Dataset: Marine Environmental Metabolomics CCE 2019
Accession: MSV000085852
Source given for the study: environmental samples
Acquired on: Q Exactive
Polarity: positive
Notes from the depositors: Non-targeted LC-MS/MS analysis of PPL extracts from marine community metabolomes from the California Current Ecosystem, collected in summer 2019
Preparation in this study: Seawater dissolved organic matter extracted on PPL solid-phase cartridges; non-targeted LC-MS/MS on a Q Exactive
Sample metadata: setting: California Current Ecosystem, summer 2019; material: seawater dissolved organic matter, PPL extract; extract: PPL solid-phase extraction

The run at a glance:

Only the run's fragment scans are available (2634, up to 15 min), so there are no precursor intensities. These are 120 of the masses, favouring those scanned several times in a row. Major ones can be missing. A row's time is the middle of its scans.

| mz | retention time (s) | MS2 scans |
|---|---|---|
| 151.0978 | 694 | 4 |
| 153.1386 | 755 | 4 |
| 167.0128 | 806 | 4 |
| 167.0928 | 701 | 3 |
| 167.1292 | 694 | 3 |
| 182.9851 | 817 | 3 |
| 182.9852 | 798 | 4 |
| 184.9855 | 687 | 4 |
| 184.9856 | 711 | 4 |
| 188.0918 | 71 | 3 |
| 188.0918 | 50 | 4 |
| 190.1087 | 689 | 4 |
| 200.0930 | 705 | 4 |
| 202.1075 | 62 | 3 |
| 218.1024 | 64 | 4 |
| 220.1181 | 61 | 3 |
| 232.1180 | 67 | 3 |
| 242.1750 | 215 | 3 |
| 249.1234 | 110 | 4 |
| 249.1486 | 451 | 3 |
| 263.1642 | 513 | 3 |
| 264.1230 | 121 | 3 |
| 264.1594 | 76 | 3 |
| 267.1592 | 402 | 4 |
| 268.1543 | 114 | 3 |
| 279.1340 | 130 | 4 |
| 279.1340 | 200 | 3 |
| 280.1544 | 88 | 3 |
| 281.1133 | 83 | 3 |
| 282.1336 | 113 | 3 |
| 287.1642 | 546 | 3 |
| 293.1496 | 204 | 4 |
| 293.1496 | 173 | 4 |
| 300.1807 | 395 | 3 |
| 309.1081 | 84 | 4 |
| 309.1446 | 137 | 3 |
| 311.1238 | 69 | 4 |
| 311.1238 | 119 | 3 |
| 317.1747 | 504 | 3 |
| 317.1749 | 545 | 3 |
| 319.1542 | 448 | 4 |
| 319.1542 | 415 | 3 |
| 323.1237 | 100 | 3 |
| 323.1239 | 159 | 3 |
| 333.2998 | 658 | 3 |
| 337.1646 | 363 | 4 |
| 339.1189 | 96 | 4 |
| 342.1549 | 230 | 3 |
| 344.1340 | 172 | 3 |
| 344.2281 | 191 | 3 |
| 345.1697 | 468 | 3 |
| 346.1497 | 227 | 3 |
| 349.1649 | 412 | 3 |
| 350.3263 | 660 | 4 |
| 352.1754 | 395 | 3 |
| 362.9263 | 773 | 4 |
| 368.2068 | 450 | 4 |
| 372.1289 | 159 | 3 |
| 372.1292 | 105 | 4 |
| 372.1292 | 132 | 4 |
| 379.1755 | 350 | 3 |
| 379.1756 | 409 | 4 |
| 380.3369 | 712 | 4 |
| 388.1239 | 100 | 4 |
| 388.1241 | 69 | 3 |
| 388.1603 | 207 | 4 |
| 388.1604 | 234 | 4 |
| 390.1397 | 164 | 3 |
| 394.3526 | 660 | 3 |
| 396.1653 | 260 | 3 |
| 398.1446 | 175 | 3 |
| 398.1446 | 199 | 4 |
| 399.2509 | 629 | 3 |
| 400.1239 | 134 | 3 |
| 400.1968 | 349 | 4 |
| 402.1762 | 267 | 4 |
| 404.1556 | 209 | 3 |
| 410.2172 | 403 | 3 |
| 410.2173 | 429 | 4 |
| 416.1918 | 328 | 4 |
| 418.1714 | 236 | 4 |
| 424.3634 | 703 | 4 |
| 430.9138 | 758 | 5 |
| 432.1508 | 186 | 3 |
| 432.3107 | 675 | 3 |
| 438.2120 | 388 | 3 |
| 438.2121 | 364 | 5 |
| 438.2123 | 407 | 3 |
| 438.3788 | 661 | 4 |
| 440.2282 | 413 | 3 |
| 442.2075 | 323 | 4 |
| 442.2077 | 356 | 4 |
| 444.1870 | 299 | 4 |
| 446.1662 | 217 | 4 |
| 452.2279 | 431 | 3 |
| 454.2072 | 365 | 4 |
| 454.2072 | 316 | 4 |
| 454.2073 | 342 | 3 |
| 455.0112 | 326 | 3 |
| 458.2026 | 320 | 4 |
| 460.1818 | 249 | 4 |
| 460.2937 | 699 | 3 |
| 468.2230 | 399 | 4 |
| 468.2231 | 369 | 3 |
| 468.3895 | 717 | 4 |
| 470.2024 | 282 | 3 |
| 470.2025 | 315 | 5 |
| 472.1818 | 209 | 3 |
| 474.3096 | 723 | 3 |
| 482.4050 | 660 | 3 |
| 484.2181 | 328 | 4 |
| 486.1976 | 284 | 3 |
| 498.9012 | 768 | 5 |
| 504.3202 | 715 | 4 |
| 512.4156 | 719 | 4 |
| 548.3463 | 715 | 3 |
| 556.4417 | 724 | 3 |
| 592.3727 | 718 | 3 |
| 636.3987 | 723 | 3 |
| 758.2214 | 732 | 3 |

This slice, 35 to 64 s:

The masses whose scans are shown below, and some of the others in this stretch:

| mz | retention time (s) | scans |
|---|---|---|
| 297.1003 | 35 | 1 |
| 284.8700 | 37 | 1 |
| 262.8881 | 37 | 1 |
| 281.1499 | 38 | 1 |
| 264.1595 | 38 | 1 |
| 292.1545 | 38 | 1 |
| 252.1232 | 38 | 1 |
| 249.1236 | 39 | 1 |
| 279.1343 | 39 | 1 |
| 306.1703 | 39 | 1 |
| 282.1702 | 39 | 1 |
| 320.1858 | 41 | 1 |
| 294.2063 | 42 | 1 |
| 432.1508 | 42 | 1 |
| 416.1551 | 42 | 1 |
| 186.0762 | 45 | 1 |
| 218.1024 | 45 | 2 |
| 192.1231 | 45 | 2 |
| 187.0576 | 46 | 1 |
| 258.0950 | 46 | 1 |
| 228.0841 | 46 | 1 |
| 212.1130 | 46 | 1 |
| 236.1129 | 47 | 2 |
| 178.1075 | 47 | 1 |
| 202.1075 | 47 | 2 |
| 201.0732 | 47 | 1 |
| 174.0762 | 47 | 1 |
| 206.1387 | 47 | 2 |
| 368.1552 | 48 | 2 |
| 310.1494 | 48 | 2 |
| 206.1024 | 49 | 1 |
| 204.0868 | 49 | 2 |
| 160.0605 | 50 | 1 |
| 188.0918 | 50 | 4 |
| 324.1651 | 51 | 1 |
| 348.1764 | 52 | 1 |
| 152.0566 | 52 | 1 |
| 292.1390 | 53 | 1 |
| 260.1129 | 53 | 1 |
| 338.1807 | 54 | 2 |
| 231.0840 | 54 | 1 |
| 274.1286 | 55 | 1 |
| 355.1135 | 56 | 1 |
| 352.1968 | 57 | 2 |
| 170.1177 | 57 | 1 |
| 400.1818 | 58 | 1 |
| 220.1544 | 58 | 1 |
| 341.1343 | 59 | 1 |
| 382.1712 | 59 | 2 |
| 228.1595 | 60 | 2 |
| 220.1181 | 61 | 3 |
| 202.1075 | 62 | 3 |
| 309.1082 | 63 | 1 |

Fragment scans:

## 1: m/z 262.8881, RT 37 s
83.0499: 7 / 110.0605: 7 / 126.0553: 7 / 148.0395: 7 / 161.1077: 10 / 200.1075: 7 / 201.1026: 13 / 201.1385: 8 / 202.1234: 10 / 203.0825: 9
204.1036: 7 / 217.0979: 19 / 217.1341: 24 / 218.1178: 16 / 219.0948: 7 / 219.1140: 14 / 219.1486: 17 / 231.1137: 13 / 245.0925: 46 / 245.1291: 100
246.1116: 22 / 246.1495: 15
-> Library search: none. Formula: undetermined.

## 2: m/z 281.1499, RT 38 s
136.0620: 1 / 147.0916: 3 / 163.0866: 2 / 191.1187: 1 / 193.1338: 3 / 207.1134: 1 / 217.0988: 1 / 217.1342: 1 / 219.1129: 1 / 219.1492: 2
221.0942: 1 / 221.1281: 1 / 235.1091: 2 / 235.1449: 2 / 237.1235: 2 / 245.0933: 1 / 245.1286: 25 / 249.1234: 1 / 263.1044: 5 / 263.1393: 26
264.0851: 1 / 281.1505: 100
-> The ion is C14H21N2O4+. Estimated probability 0.99.
Peak formulas, by exact mass: 281.1505: C14H21N2O4+ (precursor); 263.1393: C14H19N2O3+ loss of H2O; 245.1286: C14H17N2O2+ loss of 2 H2O; 237.1235: C12H17N2O3+ loss of C2H4O; 235.1449: C13H19N2O2+ loss of CH2O2; 235.1091: C12H15N2O3+ loss of C2H6O; 219.1492: C13H19N2O+ loss of CH2O3; 219.1129: C12H15N2O2+ loss of C2H6O2; 217.1342: C13H17N2O+ loss of CH2O2 + H2O; 207.1134: C11H15N2O2+ loss of C3H6O2; 193.1338: C11H17N2O+ loss of C3H4O3; 163.0866: C9H11N2O+; 147.0916: C9H11N2+

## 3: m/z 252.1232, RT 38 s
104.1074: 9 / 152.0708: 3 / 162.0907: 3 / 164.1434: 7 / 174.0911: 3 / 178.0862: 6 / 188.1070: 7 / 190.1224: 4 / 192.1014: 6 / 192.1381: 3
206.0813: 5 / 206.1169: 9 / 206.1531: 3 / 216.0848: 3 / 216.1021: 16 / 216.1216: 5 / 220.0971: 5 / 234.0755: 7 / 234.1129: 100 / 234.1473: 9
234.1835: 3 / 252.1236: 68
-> C13H18NO4+; most likely C13H17NO4 as [M+H]+. No structure assigned. Estimated probability 0.90.
Peak formulas, by exact mass: 252.1236: C13H18NO4+ (precursor); 234.1129: C13H16NO3+ loss of H2O; 220.0971: C12H14NO3+ loss of CH4O; 216.1021: C13H14NO2+ loss of 2 H2O; 206.0813: C11H12NO3+ loss of C2H6O; 188.1070: C12H14NO+ loss of CH2O2 + H2O; 178.0862: C10H12NO2+ loss of C3H6O2; 164.1434: C11H18N+ loss of C2O4; 104.1074: C5H14NO+

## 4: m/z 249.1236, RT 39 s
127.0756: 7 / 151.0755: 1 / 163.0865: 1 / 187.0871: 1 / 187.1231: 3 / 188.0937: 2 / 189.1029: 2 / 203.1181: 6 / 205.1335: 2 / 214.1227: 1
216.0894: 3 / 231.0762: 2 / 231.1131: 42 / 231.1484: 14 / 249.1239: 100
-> C13H17N2O3+; most likely C13H16N2O3 as [M+H]+. No structure assigned. Estimated probability 0.91.
Peak formulas, by exact mass: 249.1239: C13H17N2O3+ (precursor); 231.1131: C13H15N2O2+ loss of H2O; 205.1335: C12H17N2O+ loss of CO2; 203.1181: C12H15N2O+ loss of CH2O2; 189.1029: C11H13N2O+ loss of C2H4O2; 187.1231: C12H15N2+ loss of CH2O3; 127.0756: C7H11O2+
Ranked candidates for C13H16N2O3 [M+H]+: Cc1c(N)c(O)c2c(C)c3n(c2c1O)CCC3O: 0.05; Cc1c(CO)c2c(n1C)C(=O)C=C(N(C)C)C2=O: 0.05; CC1=C(N2CC2)C(=O)C(CCO)=C(N2CC2)C1=O: 0.03; something else: 0.87

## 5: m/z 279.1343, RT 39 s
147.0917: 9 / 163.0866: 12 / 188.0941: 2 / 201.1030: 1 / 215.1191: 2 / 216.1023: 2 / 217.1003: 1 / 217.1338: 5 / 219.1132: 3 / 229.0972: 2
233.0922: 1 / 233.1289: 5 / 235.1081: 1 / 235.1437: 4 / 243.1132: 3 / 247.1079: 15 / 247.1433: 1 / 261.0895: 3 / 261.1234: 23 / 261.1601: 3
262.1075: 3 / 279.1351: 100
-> The ion is C14H19N2O4+. Estimated probability 0.99.
Peak formulas, by exact mass: 279.1351: C14H19N2O4+ (precursor); 262.1075: C14H16NO4+ loss of NH3; 261.1234: C14H17N2O3+ loss of H2O; 247.1079: C13H15N2O3+ loss of CH4O; 243.1132: C14H15N2O2+ loss of 2 H2O; 235.1081: C12H15N2O3+ loss of C2H4O; 233.1289: C13H17N2O2+ loss of CH2O2; 233.0922: C12H13N2O3+ loss of C2H6O; 229.0972: C13H13N2O2+; 219.1132: C12H15N2O2+ loss of C2H4O2; 217.1338: C13H17N2O+ loss of CH2O3; 216.1023: C13H14NO2+ loss of CH5NO2; 215.1191: C13H15N2O+ loss of CH2O2 + H2O; 201.1030: C12H13N2O+ loss of C2H6O3; 163.0866: C9H11N2O+; 147.0917: C9H11N2+

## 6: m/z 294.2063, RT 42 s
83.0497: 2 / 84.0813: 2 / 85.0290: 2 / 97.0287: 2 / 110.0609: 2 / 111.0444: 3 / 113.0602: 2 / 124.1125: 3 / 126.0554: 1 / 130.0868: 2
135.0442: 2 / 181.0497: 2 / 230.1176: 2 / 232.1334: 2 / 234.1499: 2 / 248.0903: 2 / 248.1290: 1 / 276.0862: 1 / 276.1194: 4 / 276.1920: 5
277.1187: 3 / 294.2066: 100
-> Ion formula probably C17H28NO3+. Estimated probability 0.72.
Peak formulas, by exact mass: 294.2066: C17H28NO3+ (precursor); 234.1499: C14H20NO2+ loss of C3H8O; 232.1334: C14H18NO2+; 135.0442: C8H7O2+; 130.0868: C6H12NO2+; 126.0554: C6H8NO2+; 124.1125: C8H14N+; 113.0602: C6H9O2+; 111.0444: C6H7O2+; 110.0609: C6H8NO+; 97.0287: C5H5O2+; 85.0290: C4H5O2+; 84.0813: C5H10N+; 83.0497: C5H7O+

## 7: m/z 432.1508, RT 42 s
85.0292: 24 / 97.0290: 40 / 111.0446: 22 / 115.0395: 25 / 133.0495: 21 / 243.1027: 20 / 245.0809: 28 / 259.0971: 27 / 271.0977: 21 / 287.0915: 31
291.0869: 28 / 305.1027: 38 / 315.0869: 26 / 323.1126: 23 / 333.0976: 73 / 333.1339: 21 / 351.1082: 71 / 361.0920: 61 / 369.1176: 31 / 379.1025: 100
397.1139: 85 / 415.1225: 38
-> C18H26NO11+; most likely C18H22O11 as [M+NH4]+. No structure assigned. Estimated probability 0.94.
Peak formulas, by exact mass: 397.1139: C18H21O10+ loss of H2O + NH3; 379.1025: C18H19O9+ loss of 2 H2O + NH3; 361.0920: C18H17O8+; 351.1082: C17H19O8+; 333.0976: C17H17O7+; 323.1126: C16H19O7+; 315.0869: C17H15O6+; 305.1027: C16H17O6+; 291.0869: C15H15O6+; 287.0915: C16H15O5+; 271.0977: C16H15O4+; 259.0971: C15H15O4+; 243.1027: C15H15O3+; 133.0495: C5H9O4+; 115.0395: C5H7O3+; 111.0446: C6H7O2+; 97.0290: C5H5O2+; 85.0292: C4H5O2+

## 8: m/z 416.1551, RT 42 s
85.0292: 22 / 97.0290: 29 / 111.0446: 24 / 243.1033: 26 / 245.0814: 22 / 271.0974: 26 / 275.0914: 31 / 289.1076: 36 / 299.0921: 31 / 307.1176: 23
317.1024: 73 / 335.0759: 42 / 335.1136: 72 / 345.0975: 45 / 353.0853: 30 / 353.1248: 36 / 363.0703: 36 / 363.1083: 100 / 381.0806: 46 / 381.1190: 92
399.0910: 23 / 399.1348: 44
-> C18H26NO10+; most likely C18H22O10 as [M+NH4]+. No structure assigned. Estimated probability 0.96.
Peak formulas, by exact mass: 381.1190: C18H21O9+ loss of H2O + NH3; 363.1083: C18H19O8+ loss of 2 H2O + NH3; 353.1248: C17H21O8+ loss of CH5NO2; 345.0975: C18H17O7+; 335.1136: C17H19O7+; 317.1024: C17H17O6+; 307.1176: C16H19O6+; 299.0921: C17H15O5+; 289.1076: C16H17O5+; 275.0914: C15H15O5+; 271.0974: C16H15O4+; 243.1033: C15H15O3+; 111.0446: C6H7O2+; 97.0290: C5H5O2+; 85.0292: C4H5O2+

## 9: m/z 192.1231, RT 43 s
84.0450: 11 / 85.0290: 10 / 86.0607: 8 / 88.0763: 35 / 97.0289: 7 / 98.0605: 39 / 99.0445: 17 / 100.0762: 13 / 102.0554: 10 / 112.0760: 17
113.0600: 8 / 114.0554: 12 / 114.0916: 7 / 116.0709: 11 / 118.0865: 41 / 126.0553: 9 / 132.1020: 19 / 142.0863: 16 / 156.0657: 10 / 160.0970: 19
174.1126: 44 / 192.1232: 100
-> C8H18NO4+; most likely C8H17NO4 as [M+H]+. No structure assigned. Estimated probability 0.92.
Peak formulas, by exact mass: 192.1232: C8H18NO4+ (precursor); 174.1126: C8H16NO3+ loss of H2O; 160.0970: C7H14NO3+ loss of CH4O; 142.0863: C7H12NO2+; 132.1020: C6H14NO2+ loss of C2H4O2; 126.0553: C6H8NO2+; 118.0865: C5H12NO2+ loss of C3H6O2; 116.0709: C5H10NO2+ loss of C3H8O2; 114.0916: C6H12NO+ loss of C2H6O3; 114.0554: C5H8NO2+; 113.0600: C6H9O2+; 112.0760: C6H10NO+; 102.0554: C4H8NO2+ loss of C4H10O2; 100.0762: C5H10NO+ loss of C3H8O3; 99.0445: C5H7O2+; 98.0605: C5H8NO+; 97.0289: C5H5O2+; 88.0763: C4H10NO+; 86.0607: C4H8NO+; 85.0290: C4H5O2+; 84.0450: C4H6NO+

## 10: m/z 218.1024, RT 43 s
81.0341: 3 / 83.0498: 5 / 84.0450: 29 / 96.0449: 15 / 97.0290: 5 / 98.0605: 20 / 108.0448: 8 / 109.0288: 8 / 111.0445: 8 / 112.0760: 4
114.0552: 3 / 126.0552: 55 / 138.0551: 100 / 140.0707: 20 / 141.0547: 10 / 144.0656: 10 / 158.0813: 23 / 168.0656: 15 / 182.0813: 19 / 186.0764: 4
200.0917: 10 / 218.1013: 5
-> The ion is C9H16NO5+. Estimated probability 1.00.
Peak formulas, by exact mass: 218.1013: C9H16NO5+ (precursor); 200.0917: C9H14NO4+ loss of H2O; 182.0813: C9H12NO3+ loss of 2 H2O; 168.0656: C8H10NO3+; 158.0813: C7H12NO3+ loss of C2H4O2; 144.0656: C6H10NO3+ loss of C3H6O2; 141.0547: C7H9O3+ loss of C2H7NO2; 140.0707: C7H10NO2+ loss of C2H6O3; 138.0551: C7H8NO2+; 126.0552: C6H8NO2+ loss of C3H8O3; 112.0760: C6H10NO+; 111.0445: C6H7O2+; 109.0288: C6H5O2+; 108.0448: C6H6NO+; 98.0605: C5H8NO+; 97.0290: C5H5O2+; 96.0449: C5H6NO+; 84.0450: C4H6NO+; 83.0498: C5H7O+

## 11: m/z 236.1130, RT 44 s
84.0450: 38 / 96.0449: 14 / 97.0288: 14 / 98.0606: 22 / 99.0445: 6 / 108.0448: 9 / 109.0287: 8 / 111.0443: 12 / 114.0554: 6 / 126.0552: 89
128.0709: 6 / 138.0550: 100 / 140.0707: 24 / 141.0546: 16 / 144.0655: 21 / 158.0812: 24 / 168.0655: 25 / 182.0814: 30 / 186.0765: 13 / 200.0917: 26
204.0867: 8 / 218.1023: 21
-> Likely Methyl 2-acetamido-2-deoxy-glucopyranoside, COC1OC(CO)C(O)C(O)C1NC(C)=O or a close isomer (C9H17NO6, [M+H]+). Estimated probability 0.76. Likely class: Organooxygen compounds.
Peak formulas, by exact mass: 218.1023: C9H16NO5+ loss of H2O; 204.0867: C8H14NO5+ loss of CH4O; 200.0917: C9H14NO4+ loss of 2 H2O; 186.0765: C8H12NO4+; 182.0814: C9H12NO3+ loss of 3 H2O; 168.0655: C8H10NO3+; 158.0812: C7H12NO3+ loss of C2H6O3; 144.0655: C6H10NO3+ loss of C3H8O3; 141.0546: C7H9O3+; 140.0707: C7H10NO2+; 138.0550: C7H8NO2+; 128.0709: C6H10NO2+; 126.0552: C6H8NO2+; 114.0554: C5H8NO2+; 111.0443: C6H7O2+; 109.0287: C6H5O2+; 108.0448: C6H6NO+; 99.0445: C5H7O2+; 98.0606: C5H8NO+; 97.0288: C5H5O2+; 96.0449: C5H6NO+; 84.0450: C4H6NO+

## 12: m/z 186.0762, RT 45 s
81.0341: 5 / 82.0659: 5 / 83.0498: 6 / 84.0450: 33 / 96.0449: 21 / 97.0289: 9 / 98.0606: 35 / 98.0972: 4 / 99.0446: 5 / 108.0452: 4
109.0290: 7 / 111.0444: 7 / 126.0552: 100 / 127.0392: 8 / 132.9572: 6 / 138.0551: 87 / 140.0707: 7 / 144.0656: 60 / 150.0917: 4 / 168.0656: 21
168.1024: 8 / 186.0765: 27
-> The ion is C8H12NO4+. Estimated probability 1.00. Likely class: Organooxygen compounds. May be an in-source fragment.
Peak formulas, by exact mass: 186.0765: C8H12NO4+ (precursor); 168.0656: C8H10NO3+ loss of H2O; 144.0656: C6H10NO3+ loss of C2H2O; 140.0707: C7H10NO2+ loss of CH2O2; 138.0551: C7H8NO2+ loss of CH4O2; 127.0392: C6H7O3+ loss of C2H5NO; 126.0552: C6H8NO2+ loss of C2H4O2; 111.0444: C6H7O2+ loss of C2H5NO2; 109.0290: C6H5O2+ loss of C2H7NO2; 108.0452: C6H6NO+ loss of C2H6O3; 99.0446: C5H7O2+ loss of C3H5NO2; 98.0972: C6H12N+ loss of C2O4; 98.0606: C5H8NO+ loss of C3H4O3; 97.0289: C5H5O2+ loss of C3H7NO2; 96.0449: C5H6NO+ loss of C3H6O3; 84.0450: C4H6NO+; 83.0498: C5H7O+; 82.0659: C5H8N+; 81.0341: C5H5O+

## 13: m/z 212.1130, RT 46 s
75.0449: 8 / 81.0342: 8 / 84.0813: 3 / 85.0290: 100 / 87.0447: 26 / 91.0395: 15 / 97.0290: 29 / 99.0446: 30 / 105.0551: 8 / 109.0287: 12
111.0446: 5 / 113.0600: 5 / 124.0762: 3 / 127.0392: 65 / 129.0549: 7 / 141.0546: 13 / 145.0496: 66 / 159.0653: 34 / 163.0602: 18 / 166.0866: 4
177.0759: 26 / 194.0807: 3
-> C7H18NO6+; most likely C7H14O6 as [M+NH4]+. No structure assigned. Estimated probability 0.98.
Peak formulas, by exact mass: 177.0759: C7H13O5+ loss of H2O + NH3; 163.0602: C6H11O5+; 159.0653: C7H11O4+ loss of 2 H2O + NH3; 145.0496: C6H9O4+; 141.0546: C7H9O3+; 129.0549: C6H9O3+; 127.0392: C6H7O3+; 113.0600: C6H9O2+; 111.0446: C6H7O2+; 109.0287: C6H5O2+; 105.0551: C4H9O3+; 99.0446: C5H7O2+; 97.0290: C5H5O2+; 91.0395: C3H7O3+; 87.0447: C4H7O2+; 85.0290: C4H5O2+; 81.0342: C5H5O+; 75.0449: C3H7O2+

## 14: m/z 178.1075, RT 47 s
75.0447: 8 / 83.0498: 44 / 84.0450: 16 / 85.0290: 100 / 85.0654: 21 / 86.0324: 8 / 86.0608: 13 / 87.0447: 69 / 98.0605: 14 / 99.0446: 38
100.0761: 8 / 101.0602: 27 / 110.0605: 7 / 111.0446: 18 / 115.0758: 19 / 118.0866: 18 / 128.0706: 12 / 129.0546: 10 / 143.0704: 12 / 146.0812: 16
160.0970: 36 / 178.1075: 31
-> The ion is C7H16NO4+. Estimated probability 1.00.
Peak formulas, by exact mass: 178.1075: C7H16NO4+ (precursor); 160.0970: C7H14NO3+ loss of H2O; 143.0704: C7H11O3+ loss of H2O + NH3; 129.0546: C6H9O3+; 115.0758: C6H11O2+ loss of CH5NO2; 111.0446: C6H7O2+; 101.0602: C5H9O2+ loss of C2H7NO2; 99.0446: C5H7O2+; 87.0447: C4H7O2+ loss of C3H9NO2; 85.0654: C5H9O+ loss of C2H7NO3; 85.0290: C4H5O2+; 83.0498: C5H7O+; 75.0447: C3H7O2+

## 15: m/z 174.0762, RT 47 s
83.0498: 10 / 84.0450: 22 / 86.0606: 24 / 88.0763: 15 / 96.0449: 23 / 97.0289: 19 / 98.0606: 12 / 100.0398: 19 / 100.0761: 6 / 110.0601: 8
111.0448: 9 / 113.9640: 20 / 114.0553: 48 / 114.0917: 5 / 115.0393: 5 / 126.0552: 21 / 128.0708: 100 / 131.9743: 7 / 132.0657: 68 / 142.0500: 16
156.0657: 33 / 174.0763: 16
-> C7H12NO4+; most likely C7H11NO4 as [M+H]+. No structure assigned. Estimated probability 0.95.
Peak formulas, by exact mass: 174.0763: C7H12NO4+ (precursor); 156.0657: C7H10NO3+ loss of H2O; 142.0500: C6H8NO3+ loss of CH4O; 132.0657: C5H10NO3+ loss of C2H2O; 128.0708: C6H10NO2+ loss of CH2O2; 126.0552: C6H8NO2+ loss of CH4O2; 115.0393: C5H7O3+ loss of C2H5NO; 114.0553: C5H8NO2+ loss of C2H4O2; 111.0448: C6H7O2+ loss of CH5NO2; 110.0601: C6H8NO+ loss of CH2O2 + H2O; 100.0761: C5H10NO+ loss of C2H2O3; 100.0398: C4H6NO2+ loss of C3H6O2; 98.0606: C5H8NO+ loss of C2H4O3; 97.0289: C5H5O2+ loss of C2H7NO2; 96.0449: C5H6NO+ loss of C2H6O3; 88.0763: C4H10NO+ loss of C3H2O3; 86.0606: C4H8NO+ loss of C3H4O3; 84.0450: C4H6NO+ loss of C3H6O3; 83.0498: C5H7O+ loss of C2H5NO3

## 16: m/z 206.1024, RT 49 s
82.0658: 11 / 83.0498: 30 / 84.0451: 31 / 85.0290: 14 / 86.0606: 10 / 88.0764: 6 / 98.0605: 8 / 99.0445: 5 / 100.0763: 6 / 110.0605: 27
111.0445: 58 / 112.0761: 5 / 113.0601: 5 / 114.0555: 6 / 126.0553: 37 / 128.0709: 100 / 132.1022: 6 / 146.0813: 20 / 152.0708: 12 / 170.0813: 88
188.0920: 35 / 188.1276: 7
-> The ion is C8H16NO5+. Estimated probability 1.00.
Peak formulas, by exact mass: 188.0920: C8H14NO4+ loss of H2O; 170.0813: C8H12NO3+ loss of 2 H2O; 152.0708: C8H10NO2+ loss of 3 H2O; 146.0813: C6H12NO3+ loss of C2H4O2; 132.1022: C6H14NO2+ loss of C2H2O3; 128.0709: C6H10NO2+ loss of C2H6O3; 126.0553: C6H8NO2+; 114.0555: C5H8NO2+ loss of C3H8O3; 113.0601: C6H9O2+ loss of C2H7NO3; 112.0761: C6H10NO+ loss of C2H6O4; 111.0445: C6H7O2+; 110.0605: C6H8NO+; 100.0763: C5H10NO+; 99.0445: C5H7O2+; 98.0605: C5H8NO+; 88.0764: C4H10NO+; 86.0606: C4H8NO+; 85.0290: C4H5O2+; 84.0451: C4H6NO+; 83.0498: C5H7O+; 82.0658: C5H8N+

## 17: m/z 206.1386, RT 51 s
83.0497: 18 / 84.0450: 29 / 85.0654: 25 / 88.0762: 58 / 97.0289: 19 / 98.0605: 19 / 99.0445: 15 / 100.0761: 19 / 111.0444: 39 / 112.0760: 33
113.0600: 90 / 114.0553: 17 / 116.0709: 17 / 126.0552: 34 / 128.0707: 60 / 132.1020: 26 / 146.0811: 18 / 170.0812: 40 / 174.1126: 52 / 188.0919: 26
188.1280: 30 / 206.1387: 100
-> The ion is C9H20NO4+. Estimated probability 1.00.
Peak formulas, by exact mass: 206.1387: C9H20NO4+ (precursor); 188.1280: C9H18NO3+ loss of H2O; 174.1126: C8H16NO3+ loss of CH4O; 146.0811: C6H12NO3+ loss of C3H8O; 132.1020: C6H14NO2+ loss of C3H6O2; 128.0707: C6H10NO2+; 126.0552: C6H8NO2+; 116.0709: C5H10NO2+ loss of C4H10O2; 113.0600: C6H9O2+; 112.0760: C6H10NO+; 111.0444: C6H7O2+; 100.0761: C5H10NO+; 99.0445: C5H7O2+; 98.0605: C5H8NO+; 97.0289: C5H5O2+; 88.0762: C4H10NO+; 85.0654: C5H9O+; 84.0450: C4H6NO+; 83.0497: C5H7O+

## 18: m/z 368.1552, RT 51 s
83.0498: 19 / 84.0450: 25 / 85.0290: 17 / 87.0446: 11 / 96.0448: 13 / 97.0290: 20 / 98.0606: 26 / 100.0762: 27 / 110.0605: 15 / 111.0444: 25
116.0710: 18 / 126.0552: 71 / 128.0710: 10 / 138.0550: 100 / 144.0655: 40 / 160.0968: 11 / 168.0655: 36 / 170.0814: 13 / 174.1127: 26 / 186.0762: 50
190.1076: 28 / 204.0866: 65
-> C14H26NO10+; most likely C14H25NO10 as [M+H]+. No structure assigned. Estimated probability 0.95.
Peak formulas, by exact mass: 204.0866: C8H14NO5+; 190.1076: C8H16NO4+; 186.0762: C8H12NO4+; 174.1127: C8H16NO3+; 170.0814: C8H12NO3+; 168.0655: C8H10NO3+; 160.0968: C7H14NO3+; 144.0655: C6H10NO3+; 138.0550: C7H8NO2+; 128.0710: C6H10NO2+; 126.0552: C6H8NO2+; 116.0710: C5H10NO2+; 111.0444: C6H7O2+; 110.0605: C6H8NO+; 100.0762: C5H10NO+; 98.0606: C5H8NO+; 97.0290: C5H5O2+; 96.0448: C5H6NO+; 87.0446: C4H7O2+; 85.0290: C4H5O2+; 84.0450: C4H6NO+; 83.0498: C5H7O+

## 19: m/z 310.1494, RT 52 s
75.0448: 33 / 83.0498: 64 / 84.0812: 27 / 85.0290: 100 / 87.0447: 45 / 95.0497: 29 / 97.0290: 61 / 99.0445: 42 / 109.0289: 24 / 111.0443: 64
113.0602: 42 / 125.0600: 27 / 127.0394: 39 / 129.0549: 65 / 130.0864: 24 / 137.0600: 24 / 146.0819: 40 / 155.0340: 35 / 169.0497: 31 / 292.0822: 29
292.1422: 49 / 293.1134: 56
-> Ion formula probably C12H24NO8+. Estimated probability 0.84.
Peak formulas, by exact mass: 169.0497: C8H9O4+; 155.0340: C7H7O4+; 146.0819: C6H12NO3+; 137.0600: C8H9O2+; 130.0864: C6H12NO2+; 129.0549: C6H9O3+; 127.0394: C6H7O3+; 125.0600: C7H9O2+; 113.0602: C6H9O2+; 111.0443: C6H7O2+; 109.0289: C6H5O2+; 99.0445: C5H7O2+; 97.0290: C5H5O2+; 95.0497: C6H7O+; 87.0447: C4H7O2+; 85.0290: C4H5O2+; 84.0812: C5H10N+; 83.0498: C5H7O+; 75.0448: C3H7O2+

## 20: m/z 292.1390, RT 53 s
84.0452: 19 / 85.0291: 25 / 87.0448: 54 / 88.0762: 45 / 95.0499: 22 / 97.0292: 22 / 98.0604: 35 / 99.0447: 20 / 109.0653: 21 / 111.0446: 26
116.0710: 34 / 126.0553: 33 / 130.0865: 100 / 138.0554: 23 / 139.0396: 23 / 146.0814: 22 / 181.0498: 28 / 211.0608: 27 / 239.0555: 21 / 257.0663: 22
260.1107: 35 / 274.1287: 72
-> The ion is C12H22NO7+. Estimated probability 0.99.
Peak formulas, by exact mass: 274.1287: C12H20NO6+ loss of H2O; 211.0608: C10H11O5+; 181.0498: C9H9O4+; 146.0814: C6H12NO3+; 139.0396: C7H7O3+; 138.0554: C7H8NO2+; 130.0865: C6H12NO2+; 126.0553: C6H8NO2+; 116.0710: C5H10NO2+; 111.0446: C6H7O2+; 109.0653: C7H9O+; 99.0447: C5H7O2+; 98.0604: C5H8NO+; 97.0292: C5H5O2+; 95.0499: C6H7O+; 88.0762: C4H10NO+; 87.0448: C4H7O2+; 85.0291: C4H5O2+; 84.0452: C4H6NO+

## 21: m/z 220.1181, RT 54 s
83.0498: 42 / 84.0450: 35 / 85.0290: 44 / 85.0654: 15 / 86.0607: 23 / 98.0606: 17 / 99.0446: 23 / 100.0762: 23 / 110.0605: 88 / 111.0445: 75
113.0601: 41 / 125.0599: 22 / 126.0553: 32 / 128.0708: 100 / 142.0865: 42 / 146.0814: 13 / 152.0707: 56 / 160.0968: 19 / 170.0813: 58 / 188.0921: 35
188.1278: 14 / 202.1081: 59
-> C9H18NO5+; most likely C9H17NO5 as [M+H]+. No structure assigned. Estimated probability 0.97. Likely class: Organooxygen compounds.
Peak formulas, by exact mass: 202.1081: C9H16NO4+ loss of H2O; 188.0921: C8H14NO4+ loss of CH4O; 170.0813: C8H12NO3+; 160.0968: C7H14NO3+ loss of C2H4O2; 152.0707: C8H10NO2+; 146.0814: C6H12NO3+ loss of C3H6O2; 142.0865: C7H12NO2+ loss of C2H6O3; 128.0708: C6H10NO2+ loss of C3H8O3; 126.0553: C6H8NO2+; 125.0599: C7H9O2+; 113.0601: C6H9O2+; 111.0445: C6H7O2+; 110.0605: C6H8NO+; 100.0762: C5H10NO+; 99.0446: C5H7O2+; 98.0606: C5H8NO+; 86.0607: C4H8NO+; 85.0654: C5H9O+; 85.0290: C4H5O2+; 84.0450: C4H6NO+; 83.0498: C5H7O+

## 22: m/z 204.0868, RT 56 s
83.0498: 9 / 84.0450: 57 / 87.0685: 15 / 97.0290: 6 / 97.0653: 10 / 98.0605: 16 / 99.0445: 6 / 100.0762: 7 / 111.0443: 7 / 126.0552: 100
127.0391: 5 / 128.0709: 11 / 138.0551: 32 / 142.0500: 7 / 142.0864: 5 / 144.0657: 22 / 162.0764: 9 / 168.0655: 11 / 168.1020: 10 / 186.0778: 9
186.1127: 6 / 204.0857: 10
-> The ion is C8H14NO5+. Estimated probability 1.00.
Peak formulas, by exact mass: 204.0857: C8H14NO5+ (precursor); 168.0655: C8H10NO3+ loss of 2 H2O; 162.0764: C6H12NO4+ loss of C2H2O; 144.0657: C6H10NO3+ loss of C2H4O2; 142.0864: C7H12NO2+ loss of CH2O3; 142.0500: C6H8NO3+ loss of C2H6O2; 138.0551: C7H8NO2+; 128.0709: C6H10NO2+ loss of C2H4O3; 127.0391: C6H7O3+ loss of C2H7NO2; 126.0552: C6H8NO2+ loss of C2H6O3; 111.0443: C6H7O2+ loss of C2H7NO3; 100.0762: C5H10NO+; 99.0445: C5H7O2+; 98.0605: C5H8NO+; 97.0653: C6H9O+; 97.0290: C5H5O2+; 84.0450: C4H6NO+; 83.0498: C5H7O+

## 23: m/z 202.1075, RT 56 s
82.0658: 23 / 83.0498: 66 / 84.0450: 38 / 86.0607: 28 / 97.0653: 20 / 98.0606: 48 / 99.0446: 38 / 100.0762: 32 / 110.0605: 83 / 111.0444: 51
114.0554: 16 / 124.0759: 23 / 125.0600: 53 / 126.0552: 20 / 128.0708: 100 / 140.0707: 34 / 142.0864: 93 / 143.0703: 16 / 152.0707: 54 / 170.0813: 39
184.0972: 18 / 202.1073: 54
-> Appears at about the same time as scan 21, and together they fit one molecule, C9H17NO5, as [M+H]+ there and [M+H-H2O]+ here. That would make the ion C9H16NO4+.
Peak formulas, by exact mass: 202.1073: C9H16NO4+ (precursor); 184.0972: C9H14NO3+ loss of H2O; 170.0813: C8H12NO3+ loss of CH4O; 152.0707: C8H10NO2+; 143.0703: C7H11O3+ loss of C2H5NO; 142.0864: C7H12NO2+ loss of C2H4O2; 140.0707: C7H10NO2+ loss of C2H6O2; 128.0708: C6H10NO2+ loss of C3H6O2; 126.0552: C6H8NO2+ loss of C3H8O2; 125.0600: C7H9O2+ loss of C2H7NO2; 124.0759: C7H10NO+ loss of C2H6O3; 114.0554: C5H8NO2+ loss of C4H8O2; 111.0444: C6H7O2+ loss of C3H9NO2; 110.0605: C6H8NO+ loss of C3H8O3; 100.0762: C5H10NO+; 99.0446: C5H7O2+; 98.0606: C5H8NO+; 97.0653: C6H9O+; 86.0607: C4H8NO+; 84.0450: C4H6NO+; 83.0498: C5H7O+; 82.0658: C5H8N+

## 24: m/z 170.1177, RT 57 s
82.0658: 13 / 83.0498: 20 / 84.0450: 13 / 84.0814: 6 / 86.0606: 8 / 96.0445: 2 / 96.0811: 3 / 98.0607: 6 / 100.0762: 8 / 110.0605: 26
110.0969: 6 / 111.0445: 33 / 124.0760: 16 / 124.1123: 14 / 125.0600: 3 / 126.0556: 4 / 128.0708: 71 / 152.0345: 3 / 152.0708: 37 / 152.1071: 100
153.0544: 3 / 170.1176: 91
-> C9H16NO2+; most likely C9H15NO2 as [M+H]+. No structure assigned. Estimated probability 0.86.
Peak formulas, by exact mass: 170.1176: C9H16NO2+ (precursor); 152.1071: C9H14NO+ loss of H2O; 128.0708: C6H10NO2+ loss of C3H6; 124.1123: C8H14N+ loss of CH2O2; 124.0760: C7H10NO+ loss of C2H6O; 111.0445: C6H7O2+ loss of C3H9N; 110.0969: C7H12N+ loss of C2H4O2; 110.0605: C6H8NO+ loss of C3H8O; 100.0762: C5H10NO+ loss of C4H6O; 98.0607: C5H8NO+ loss of C4H8O; 86.0606: C4H8NO+ loss of C5H8O; 84.0814: C5H10N+ loss of C4H6O2; 84.0450: C4H6NO+ loss of C5H10O; 83.0498: C5H7O+ loss of C4H9NO; 82.0658: C5H8N+ loss of C4H8O2

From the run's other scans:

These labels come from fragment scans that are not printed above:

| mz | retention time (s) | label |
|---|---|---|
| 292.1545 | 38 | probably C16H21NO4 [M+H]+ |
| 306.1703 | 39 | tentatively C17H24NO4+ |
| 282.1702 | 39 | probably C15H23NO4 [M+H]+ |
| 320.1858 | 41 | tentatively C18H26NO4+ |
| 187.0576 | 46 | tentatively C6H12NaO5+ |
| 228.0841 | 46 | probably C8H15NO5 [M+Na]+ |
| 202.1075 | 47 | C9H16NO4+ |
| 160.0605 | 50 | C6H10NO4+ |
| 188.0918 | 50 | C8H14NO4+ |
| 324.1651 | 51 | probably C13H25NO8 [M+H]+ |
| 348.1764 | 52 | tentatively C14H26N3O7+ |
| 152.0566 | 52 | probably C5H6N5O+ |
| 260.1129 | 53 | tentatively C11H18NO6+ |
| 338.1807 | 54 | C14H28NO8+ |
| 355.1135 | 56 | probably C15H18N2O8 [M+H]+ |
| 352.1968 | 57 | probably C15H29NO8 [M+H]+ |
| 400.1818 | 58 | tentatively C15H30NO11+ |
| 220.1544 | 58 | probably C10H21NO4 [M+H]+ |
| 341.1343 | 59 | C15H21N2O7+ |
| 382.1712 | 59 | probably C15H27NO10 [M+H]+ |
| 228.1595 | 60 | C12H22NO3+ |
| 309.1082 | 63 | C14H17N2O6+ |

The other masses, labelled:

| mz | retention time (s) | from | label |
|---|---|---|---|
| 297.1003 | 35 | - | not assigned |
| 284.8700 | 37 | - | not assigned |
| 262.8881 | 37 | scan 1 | not assigned |
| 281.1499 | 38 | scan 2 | C14H21N2O4+ |
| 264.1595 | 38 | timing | probably [M+H-H2O]+ of the molecule that gives 282.1702 (C15H23NO4) |
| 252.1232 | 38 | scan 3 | probably C13H17NO4 [M+H]+ |
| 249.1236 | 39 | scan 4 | probably C13H16N2O3 [M+H]+ |
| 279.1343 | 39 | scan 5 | C14H19N2O4+ |
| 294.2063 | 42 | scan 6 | tentatively C17H28NO3+ |
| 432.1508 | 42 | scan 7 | probably C18H22O11 [M+NH4]+ |
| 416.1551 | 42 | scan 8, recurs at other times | probably C18H22O10 [M+NH4]+ (perhaps background, or a peak's tail) |
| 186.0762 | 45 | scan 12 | C8H12NO4+ |
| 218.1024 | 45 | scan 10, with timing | probably [M+H-H2O]+ of the molecule that gives 236.1129 (likely Methyl 2-acetamido-2-deoxy-glucopyranoside or an isomer) |
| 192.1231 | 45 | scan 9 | probably C8H17NO4 [M+H]+ |
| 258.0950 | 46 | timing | probably [M+Na]+ of the molecule that gives 236.1129 (likely Methyl 2-acetamido-2-deoxy-glucopyranoside or an isomer) |
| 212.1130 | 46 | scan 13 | probably C7H14O6 [M+NH4]+ |
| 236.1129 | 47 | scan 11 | likely Methyl 2-acetamido-2-deoxy-glucopyranoside or an isomer, C9H17NO6 [M+H]+ |
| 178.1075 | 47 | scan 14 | C7H16NO4+ |
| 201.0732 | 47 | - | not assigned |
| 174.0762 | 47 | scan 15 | probably C7H11NO4 [M+H]+ |
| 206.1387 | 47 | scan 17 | C9H20NO4+ |
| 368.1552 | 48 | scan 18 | probably C14H25NO10 [M+H]+ |
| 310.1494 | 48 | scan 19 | tentatively C12H24NO8+ |
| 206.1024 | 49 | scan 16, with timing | probably [M+H]+ of the molecule that gives 228.0841 (C8H15NO5) |
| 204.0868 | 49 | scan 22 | C8H14NO5+ |
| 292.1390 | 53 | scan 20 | C12H22NO7+ |
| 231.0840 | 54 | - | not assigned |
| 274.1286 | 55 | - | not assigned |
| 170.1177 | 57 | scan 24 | probably C9H15NO2 [M+H]+ |
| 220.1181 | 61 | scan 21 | probably C9H17NO5 [M+H]+ |
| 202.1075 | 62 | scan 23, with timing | probably [M+H-H2O]+ of the molecule that gives 220.1181 (C9H17NO5) |

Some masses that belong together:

- At 39 s, 2 masses probably come from one molecule, C15H23NO4: 282.1702 [M+H]+ and 264.1595 [M+H-H2O]+.
- At 46 s, 2 masses probably come from one molecule, C8H15NO5: 228.0841 [M+Na]+ and 206.1024 [M+H]+.
- At 47 s, 3 masses probably come from one molecule, likely Methyl 2-acetamido-2-deoxy-glucopyranoside or an isomer (C9H17NO6): 236.1129 [M+H]+, 258.0950 [M+Na]+ and 218.1024 [M+H-H2O]+.
- At 61 s, 2 masses probably come from one molecule, C9H17NO5: 220.1181 [M+H]+ and 202.1075 [M+H-H2O]+.